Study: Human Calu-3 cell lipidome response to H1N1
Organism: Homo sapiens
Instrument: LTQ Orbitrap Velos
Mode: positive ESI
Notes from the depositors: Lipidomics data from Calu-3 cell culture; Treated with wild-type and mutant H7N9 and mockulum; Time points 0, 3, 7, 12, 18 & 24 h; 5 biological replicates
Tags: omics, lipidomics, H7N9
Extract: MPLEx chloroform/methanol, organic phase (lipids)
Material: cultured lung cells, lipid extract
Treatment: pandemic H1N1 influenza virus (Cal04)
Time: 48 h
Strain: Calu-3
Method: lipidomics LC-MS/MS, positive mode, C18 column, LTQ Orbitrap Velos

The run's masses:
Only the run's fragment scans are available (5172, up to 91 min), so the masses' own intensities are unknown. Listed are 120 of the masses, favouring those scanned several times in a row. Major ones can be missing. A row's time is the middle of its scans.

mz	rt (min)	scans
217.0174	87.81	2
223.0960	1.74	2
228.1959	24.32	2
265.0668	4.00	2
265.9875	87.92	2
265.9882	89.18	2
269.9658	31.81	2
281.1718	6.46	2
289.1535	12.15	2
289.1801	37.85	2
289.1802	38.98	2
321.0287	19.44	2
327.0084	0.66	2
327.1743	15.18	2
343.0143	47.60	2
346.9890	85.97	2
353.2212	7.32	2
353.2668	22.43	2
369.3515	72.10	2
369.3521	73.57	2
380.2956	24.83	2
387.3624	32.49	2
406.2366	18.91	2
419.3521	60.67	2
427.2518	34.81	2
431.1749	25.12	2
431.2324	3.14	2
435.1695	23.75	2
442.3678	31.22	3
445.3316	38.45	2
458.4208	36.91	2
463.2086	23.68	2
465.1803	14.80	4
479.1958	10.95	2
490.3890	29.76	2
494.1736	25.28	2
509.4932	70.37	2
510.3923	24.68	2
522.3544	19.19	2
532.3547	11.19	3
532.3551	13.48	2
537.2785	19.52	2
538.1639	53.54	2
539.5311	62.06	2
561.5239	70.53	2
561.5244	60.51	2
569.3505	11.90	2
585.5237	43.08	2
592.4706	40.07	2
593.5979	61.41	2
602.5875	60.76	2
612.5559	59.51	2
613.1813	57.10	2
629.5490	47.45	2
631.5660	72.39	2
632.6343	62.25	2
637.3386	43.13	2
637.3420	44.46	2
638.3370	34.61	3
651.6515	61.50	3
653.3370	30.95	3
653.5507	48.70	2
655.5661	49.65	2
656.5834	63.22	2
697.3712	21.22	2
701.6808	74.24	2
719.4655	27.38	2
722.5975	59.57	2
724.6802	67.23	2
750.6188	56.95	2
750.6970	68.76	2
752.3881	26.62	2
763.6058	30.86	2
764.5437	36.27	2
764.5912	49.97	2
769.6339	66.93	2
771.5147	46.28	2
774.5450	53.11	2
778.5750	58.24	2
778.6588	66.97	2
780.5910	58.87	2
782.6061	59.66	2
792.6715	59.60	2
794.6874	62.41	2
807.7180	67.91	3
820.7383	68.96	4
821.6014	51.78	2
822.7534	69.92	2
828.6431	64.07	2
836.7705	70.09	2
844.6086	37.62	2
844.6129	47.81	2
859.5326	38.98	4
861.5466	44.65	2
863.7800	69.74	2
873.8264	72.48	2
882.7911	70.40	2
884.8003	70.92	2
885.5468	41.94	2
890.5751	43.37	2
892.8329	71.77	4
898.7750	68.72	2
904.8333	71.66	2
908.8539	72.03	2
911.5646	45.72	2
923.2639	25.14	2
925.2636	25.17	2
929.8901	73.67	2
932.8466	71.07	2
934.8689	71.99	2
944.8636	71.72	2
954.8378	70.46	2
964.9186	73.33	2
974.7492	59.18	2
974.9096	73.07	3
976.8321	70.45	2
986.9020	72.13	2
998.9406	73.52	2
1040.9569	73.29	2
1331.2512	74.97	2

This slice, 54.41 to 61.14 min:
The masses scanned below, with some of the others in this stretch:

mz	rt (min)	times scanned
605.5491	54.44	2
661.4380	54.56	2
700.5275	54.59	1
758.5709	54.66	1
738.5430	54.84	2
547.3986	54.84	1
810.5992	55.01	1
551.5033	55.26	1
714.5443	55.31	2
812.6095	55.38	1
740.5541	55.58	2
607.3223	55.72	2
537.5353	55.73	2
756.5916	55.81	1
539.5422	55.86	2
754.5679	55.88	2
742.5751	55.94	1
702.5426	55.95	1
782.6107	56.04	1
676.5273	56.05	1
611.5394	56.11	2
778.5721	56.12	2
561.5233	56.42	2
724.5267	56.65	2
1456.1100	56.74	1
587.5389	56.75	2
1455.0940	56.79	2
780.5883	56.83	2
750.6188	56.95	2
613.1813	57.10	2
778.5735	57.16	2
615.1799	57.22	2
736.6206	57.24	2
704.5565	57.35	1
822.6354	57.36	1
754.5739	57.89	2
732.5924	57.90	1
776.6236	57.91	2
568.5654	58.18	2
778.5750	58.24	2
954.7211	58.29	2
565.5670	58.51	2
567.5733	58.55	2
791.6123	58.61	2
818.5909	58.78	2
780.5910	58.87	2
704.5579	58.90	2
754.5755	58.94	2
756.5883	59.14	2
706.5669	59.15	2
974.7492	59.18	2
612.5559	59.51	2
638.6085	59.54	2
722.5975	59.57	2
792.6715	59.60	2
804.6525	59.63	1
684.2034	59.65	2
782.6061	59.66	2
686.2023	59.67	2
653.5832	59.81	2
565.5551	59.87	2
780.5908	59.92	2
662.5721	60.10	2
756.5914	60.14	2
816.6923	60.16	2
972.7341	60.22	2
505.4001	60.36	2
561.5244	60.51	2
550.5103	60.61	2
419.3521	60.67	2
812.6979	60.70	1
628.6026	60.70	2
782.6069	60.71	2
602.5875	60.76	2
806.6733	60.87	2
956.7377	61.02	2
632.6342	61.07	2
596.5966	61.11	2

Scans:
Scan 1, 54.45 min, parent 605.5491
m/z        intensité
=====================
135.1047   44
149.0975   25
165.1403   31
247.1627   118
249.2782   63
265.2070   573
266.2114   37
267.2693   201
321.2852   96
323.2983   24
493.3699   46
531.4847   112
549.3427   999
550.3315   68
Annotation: Composition C39H73O4+; not identified further. This scan alone may not settle the call.

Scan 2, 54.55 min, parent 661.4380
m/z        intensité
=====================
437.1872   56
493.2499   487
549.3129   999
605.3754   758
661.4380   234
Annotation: Tentative formulas, best first: C42H62O4P+, score 0.59. The first would be C42H61O4P as [M+H]+. If C42H62O4P+: peaks explained: 605.3754 C38H54O4P+, 549.3129 C34H46O4P+, 493.2499 C30H38O4P+, 437.1872 C26H30O4P+. Precursor loses C4H8 to 605.3754.

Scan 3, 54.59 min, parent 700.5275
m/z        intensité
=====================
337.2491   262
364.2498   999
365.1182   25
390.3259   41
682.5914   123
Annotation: Tentatively the lipid PE 34:1 (C39H76NO8P, [M+H-H2O]+). (p = 0.60).
Peak assignments: 337.2491 = C17H38O4P+ | 364.2498 = C21H34NO4+

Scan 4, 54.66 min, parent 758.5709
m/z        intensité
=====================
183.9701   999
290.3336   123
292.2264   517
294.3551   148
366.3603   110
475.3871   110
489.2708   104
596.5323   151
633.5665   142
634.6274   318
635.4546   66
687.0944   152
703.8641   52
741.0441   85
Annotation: Composition C42H81NO8P+; not identified further. This scan alone may not settle the call.

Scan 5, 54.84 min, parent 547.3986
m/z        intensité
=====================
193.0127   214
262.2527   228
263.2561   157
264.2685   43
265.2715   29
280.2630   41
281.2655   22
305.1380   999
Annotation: Tentatively trioctyl benzene-1,2,4-tricarboxylate, CCCCCCCCOC(=O)c1ccc(C(=O)OCCCCCCCC)c(C(=O)OCCCCCCCC)c1 or a related isomer (C33H54O6, [M+H]+). (p = 0.51). Class: Benzene and substituted derivatives.
Peak assignments: 193.0127 = C9H5O5+ | 305.1380 = C17H21O5+
Chance of each structure for C33H54O6 [M+H]+: trioctyl benzene-1,2,4-tricarboxylate, CCCCCCCCOC(=O)c1ccc(C(=O)OCCCCCCCC)c(C(=O)OCCCCCCCC)c1: 0.18 | Tris(2-ethylhexyl)trimellitate, CCCCC(CC)COC(=O)c1ccc(C(=O)OCC(CC)CCCC)c(C(=O)OCC(CC)CCCC)c1: 0.13 | tris(6-methylheptyl) benzene-1,2,4-tricarboxylate, CC(C)CCCCCOC(=O)c1ccc(C(=O)OCCCCCC(C)C)c(C(=O)OCCCCCC(C)C)c1: 0.05 | none of these: 0.64

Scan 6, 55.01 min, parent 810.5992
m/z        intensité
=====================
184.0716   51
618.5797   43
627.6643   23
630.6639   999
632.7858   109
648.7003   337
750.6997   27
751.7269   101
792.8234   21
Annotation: Composition C46H85NO8P+; not identified further. This scan alone may not settle the call. Much of the strong signal is not assigned to this ion.

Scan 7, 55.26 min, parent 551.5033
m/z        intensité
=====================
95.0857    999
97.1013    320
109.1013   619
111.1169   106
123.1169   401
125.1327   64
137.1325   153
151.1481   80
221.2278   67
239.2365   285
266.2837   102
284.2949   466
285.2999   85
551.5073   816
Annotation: Composition C35H67O4+; not identified further. (p = 0.93). Class: Glycerolipids. This scan alone may not settle the call.
Peak assignments: 95.0857 = C7H11+ | 97.1013 = C7H13+ | 109.1013 = C8H13+ | 111.1169 = C8H15+ | 123.1169 = C9H15+ | 125.1327 = C9H17+ | 137.1325 = C10H17+ | 151.1481 = C11H19+ | 239.2365 = C16H31O+ | 551.5073 = precursor

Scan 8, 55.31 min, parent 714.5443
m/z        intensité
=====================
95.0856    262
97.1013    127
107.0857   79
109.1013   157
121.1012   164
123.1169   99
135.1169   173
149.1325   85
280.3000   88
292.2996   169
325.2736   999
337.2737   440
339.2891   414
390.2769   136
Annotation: C40H77NO7P+; most likely C40H76NO7P as [M+H]+. No structure assigned. (p = 0.99). Class: Glycerophospholipids.
Peak assignments: 95.0856 = C7H11+ | 97.1013 = C7H13+ | 107.0857 = C8H11+ | 109.1013 = C8H13+ | 121.1012 = C9H13+ | 123.1169 = C9H15+ | 135.1169 = C10H15+ | 149.1325 = C11H17+ | 280.3000 = C19H38N+ | 292.2996 = C20H38N+ | 325.2736 = C20H37O3+ | 337.2737 = C21H37O3+ | 339.2891 = C21H39O3+ | 390.2769 = C20H41NO4P+

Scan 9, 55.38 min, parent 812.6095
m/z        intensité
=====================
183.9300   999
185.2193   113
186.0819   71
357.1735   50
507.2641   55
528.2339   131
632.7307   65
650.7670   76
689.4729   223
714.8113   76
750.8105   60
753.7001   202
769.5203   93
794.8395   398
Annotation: Ion formula probably C46H85NO8P+. What was isolated is the M+2 isotope of that ion.

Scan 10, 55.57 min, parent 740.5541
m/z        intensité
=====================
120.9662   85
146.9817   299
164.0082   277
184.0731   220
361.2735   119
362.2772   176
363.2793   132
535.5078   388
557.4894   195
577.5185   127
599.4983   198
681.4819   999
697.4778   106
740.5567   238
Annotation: Tentative formulas, best first: C40H80NNaO7P+, score 0.28. Precursor loses C3H9N to 681.4819.

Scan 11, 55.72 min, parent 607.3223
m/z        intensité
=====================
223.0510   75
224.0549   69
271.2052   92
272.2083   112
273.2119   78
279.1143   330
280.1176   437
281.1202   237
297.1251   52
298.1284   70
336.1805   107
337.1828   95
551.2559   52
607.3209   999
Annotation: Ion formula probably C33H51O6P2+. What was isolated is the M+2 isotope of that ion.

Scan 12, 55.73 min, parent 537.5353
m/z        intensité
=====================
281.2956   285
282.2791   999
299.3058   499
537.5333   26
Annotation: Tentatively N-[2-(hexadecanoylamino)ethyl]hexadecanamide, CCCCCCCCCCCCCCCC(=O)NCCNC(=O)CCCCCCCCCCCCCCC or a related isomer (C34H68N2O2, [M+H]+). (p = 0.51). Class: Fatty Acyls.
Peak assignments: 281.2956 = C18H37N2+ | 282.2791 = C18H36NO+ | 299.3058 = C18H39N2O+ | 537.5333 = precursor

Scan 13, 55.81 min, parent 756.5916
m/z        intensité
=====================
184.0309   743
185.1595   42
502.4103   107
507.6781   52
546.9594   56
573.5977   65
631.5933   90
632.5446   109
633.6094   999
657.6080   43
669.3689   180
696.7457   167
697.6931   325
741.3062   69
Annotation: Probably PE 38:1, C43H84NO8P, as [M+H-H2O]+. This scan alone may not settle the call. (p = 0.73).
Peak assignments: 573.5977 = C40H77O+ (loss of C3H6NO6P)

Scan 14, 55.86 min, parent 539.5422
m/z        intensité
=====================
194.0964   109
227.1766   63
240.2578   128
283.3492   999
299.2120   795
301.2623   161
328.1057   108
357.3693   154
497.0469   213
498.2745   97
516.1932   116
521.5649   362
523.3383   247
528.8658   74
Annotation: Ion formula probably C34H69N2O2+. What was isolated is the M+2 isotope of that ion.

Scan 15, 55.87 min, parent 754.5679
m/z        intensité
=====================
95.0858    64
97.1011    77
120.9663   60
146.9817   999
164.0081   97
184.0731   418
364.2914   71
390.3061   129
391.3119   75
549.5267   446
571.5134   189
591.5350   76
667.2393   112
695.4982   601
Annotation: Fragments with one fitting formula: 97.1011 C7H13+, 95.0858 C7H11+.

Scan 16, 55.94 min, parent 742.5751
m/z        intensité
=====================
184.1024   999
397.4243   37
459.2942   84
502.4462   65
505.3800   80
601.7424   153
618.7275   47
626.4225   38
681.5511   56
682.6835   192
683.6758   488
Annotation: Ion formula probably C42H81NO7P+. This scan alone may not settle the call.

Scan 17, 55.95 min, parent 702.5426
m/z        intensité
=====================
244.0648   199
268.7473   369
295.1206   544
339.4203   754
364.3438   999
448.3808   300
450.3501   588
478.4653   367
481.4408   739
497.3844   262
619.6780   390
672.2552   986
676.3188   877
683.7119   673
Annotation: Ion formula probably C39H77NO7P+. This scan alone may not settle the call.

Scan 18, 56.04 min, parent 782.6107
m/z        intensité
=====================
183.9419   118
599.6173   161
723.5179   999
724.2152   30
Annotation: Ion formula probably C45H85NO7P+. This scan alone may not settle the call.

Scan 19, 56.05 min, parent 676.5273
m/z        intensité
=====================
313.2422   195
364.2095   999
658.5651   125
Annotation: Ion formula probably C37H75NO7P+. This scan alone may not settle the call.

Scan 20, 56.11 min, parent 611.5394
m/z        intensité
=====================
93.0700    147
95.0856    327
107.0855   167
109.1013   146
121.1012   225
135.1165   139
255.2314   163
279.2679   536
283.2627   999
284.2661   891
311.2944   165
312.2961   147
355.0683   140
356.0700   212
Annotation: Fragments with one fitting formula: 135.1165 C10H15+, 121.1012 C9H13+, 109.1013 C8H13+, 107.0855 C8H11+, 95.0856 C7H11+, 93.0700 C7H9+.

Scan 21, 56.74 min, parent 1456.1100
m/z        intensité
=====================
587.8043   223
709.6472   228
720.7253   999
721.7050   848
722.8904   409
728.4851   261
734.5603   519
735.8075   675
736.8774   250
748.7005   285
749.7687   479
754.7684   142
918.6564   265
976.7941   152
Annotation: Ion formula probably C82H157N2O14P2+. Another ion of the same compound would help confirm this. Much of the strong signal is not assigned to this ion.

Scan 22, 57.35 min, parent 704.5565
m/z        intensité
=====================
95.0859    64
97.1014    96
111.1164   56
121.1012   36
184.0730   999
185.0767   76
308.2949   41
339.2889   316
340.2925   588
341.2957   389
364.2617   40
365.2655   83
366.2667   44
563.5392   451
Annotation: Precursor ion composition C39H79NO7P+; no structure assigned.
Peak assignments: 95.0859 = C7H11+ | 97.1014 = C7H13+ | 111.1164 = C8H15+ | 184.0730 = C5H15NO4P+ | 308.2949 = C20H38NO+ | 339.2889 = C21H39O3+ | 563.5392 = C37H71O3+ (loss of C2H8NO4P)

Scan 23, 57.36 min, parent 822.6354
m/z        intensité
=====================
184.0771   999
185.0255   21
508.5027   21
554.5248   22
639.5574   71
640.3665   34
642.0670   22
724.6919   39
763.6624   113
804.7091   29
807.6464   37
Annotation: Ion formula probably C48H89NO7P+.

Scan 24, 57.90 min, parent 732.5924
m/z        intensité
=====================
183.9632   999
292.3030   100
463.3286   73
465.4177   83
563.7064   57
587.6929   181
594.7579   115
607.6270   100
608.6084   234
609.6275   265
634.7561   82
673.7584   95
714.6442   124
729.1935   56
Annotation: Tentative formulas, best first: C41H83NO7P+, score 0.14.

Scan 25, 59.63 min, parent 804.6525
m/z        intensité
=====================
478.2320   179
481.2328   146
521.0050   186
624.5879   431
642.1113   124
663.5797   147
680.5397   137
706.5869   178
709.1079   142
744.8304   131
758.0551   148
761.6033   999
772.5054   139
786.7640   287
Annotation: Ion formula probably C45H91NO8P+. This scan alone may not settle the call.

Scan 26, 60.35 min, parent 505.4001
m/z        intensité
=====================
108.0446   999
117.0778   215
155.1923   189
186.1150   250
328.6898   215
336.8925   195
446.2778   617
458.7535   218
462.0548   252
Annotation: Ion formula probably C30H53N2O4+. This scan alone may not settle the call.

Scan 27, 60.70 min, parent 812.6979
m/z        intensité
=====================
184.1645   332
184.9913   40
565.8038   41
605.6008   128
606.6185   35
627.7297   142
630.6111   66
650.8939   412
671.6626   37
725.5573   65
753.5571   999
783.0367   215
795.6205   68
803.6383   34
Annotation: Ion formula probably C48H94NO8+. Much of the strong signal is not assigned to this ion.

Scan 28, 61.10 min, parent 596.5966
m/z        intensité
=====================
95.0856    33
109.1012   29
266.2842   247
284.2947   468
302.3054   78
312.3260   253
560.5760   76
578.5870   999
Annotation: Cer 38:0;O2, C38H77NO3, [M+H]+ (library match). Belongs to ceramide.
Peak assignments: 95.0856 = C7H11+ | 109.1012 = C8H13+ | 266.2842 = C18H36N+ | 284.2947 = C18H38NO+ | 302.3054 = C18H40NO2+ | 312.3260 = C20H42NO+ | 560.5760 = C38H74NO+ (loss of 2 H2O) | 578.5870 = C38H76NO2+ (loss of H2O)

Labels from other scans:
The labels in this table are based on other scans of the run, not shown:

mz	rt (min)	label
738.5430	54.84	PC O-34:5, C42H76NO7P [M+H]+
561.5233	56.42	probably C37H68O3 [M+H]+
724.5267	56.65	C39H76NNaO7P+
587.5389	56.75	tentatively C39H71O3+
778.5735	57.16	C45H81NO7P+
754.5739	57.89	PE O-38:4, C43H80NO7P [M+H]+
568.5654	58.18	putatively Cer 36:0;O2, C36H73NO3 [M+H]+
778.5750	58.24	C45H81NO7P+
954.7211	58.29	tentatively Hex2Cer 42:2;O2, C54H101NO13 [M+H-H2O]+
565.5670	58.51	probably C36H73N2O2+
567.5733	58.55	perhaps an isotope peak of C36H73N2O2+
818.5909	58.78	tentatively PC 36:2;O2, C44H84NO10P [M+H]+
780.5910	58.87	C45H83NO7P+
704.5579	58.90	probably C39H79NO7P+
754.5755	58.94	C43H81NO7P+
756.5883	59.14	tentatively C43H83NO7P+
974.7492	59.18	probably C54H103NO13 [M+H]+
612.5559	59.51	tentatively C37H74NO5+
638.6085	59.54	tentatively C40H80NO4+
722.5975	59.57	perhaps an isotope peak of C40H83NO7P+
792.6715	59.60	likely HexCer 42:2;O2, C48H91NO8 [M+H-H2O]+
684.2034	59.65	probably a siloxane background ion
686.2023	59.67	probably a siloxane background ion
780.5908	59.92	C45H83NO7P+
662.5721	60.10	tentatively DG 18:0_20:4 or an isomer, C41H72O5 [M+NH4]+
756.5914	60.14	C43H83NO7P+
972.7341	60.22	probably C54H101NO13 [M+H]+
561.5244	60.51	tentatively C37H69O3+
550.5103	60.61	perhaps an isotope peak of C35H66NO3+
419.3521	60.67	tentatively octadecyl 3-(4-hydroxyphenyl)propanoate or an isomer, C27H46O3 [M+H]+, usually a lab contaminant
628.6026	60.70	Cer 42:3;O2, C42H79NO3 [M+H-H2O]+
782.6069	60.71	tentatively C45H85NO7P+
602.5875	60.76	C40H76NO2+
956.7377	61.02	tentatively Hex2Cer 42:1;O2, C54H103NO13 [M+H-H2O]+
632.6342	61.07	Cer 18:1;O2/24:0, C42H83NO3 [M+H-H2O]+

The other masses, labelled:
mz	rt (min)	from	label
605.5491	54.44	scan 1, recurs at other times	probably C39H73O4+ (perhaps background, or a peak's tail)
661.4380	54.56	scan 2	no label
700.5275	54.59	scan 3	tentatively PE 34:1, C39H76NO8P [M+H-H2O]+
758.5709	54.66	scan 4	probably C42H81NO8P+
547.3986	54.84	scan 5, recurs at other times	tentatively trioctyl benzene-1,2,4-tricarboxylate or an isomer, C33H54O6 [M+H]+, usually a lab contaminant (perhaps background, or a peak's tail)
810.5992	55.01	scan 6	probably C46H85NO8P+ (the spectrum may be mixed)
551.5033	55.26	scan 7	probably C35H67O4+
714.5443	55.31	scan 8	probably C40H76NO7P [M+H]+
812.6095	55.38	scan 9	perhaps an isotope peak of C46H85NO8P+
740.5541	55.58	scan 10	no label
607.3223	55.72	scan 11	perhaps an isotope peak of C33H51O6P2+
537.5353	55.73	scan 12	tentatively N-[2-(hexadecanoylamino)ethyl]hexadecanamide or an isomer, C34H68N2O2 [M+H]+, usually a lab contaminant
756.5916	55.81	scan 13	likely PE 38:1, C43H84NO8P [M+H-H2O]+
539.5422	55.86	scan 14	perhaps an isotope peak of C34H69N2O2+
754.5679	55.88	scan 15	no label
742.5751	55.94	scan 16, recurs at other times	tentatively C42H81NO7P+ (perhaps background, or a peak's tail)
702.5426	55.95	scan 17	tentatively C39H77NO7P+
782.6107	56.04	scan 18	tentatively C45H85NO7P+
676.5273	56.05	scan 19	tentatively C37H75NO7P+
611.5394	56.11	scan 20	no label
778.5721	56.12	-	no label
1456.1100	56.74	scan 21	tentatively C82H157N2O14P2+ (the spectrum may be mixed)
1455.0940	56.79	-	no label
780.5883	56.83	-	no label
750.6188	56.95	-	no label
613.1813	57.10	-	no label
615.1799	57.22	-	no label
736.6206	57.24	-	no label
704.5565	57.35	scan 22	C39H79NO7P+
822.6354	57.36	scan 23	tentatively C48H89NO7P+
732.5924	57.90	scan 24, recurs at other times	no label (perhaps background, or a peak's tail)
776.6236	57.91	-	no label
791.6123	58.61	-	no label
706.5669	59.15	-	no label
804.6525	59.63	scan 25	tentatively C45H91NO8P+
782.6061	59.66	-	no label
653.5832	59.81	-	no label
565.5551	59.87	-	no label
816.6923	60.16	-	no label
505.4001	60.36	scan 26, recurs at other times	tentatively C30H53N2O4+ (perhaps background, or a peak's tail)
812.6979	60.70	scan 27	tentatively C48H94NO8+ (the spectrum may be mixed)
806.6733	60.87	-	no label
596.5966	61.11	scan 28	putatively Cer 38:0;O2, C38H77NO3 [M+H]+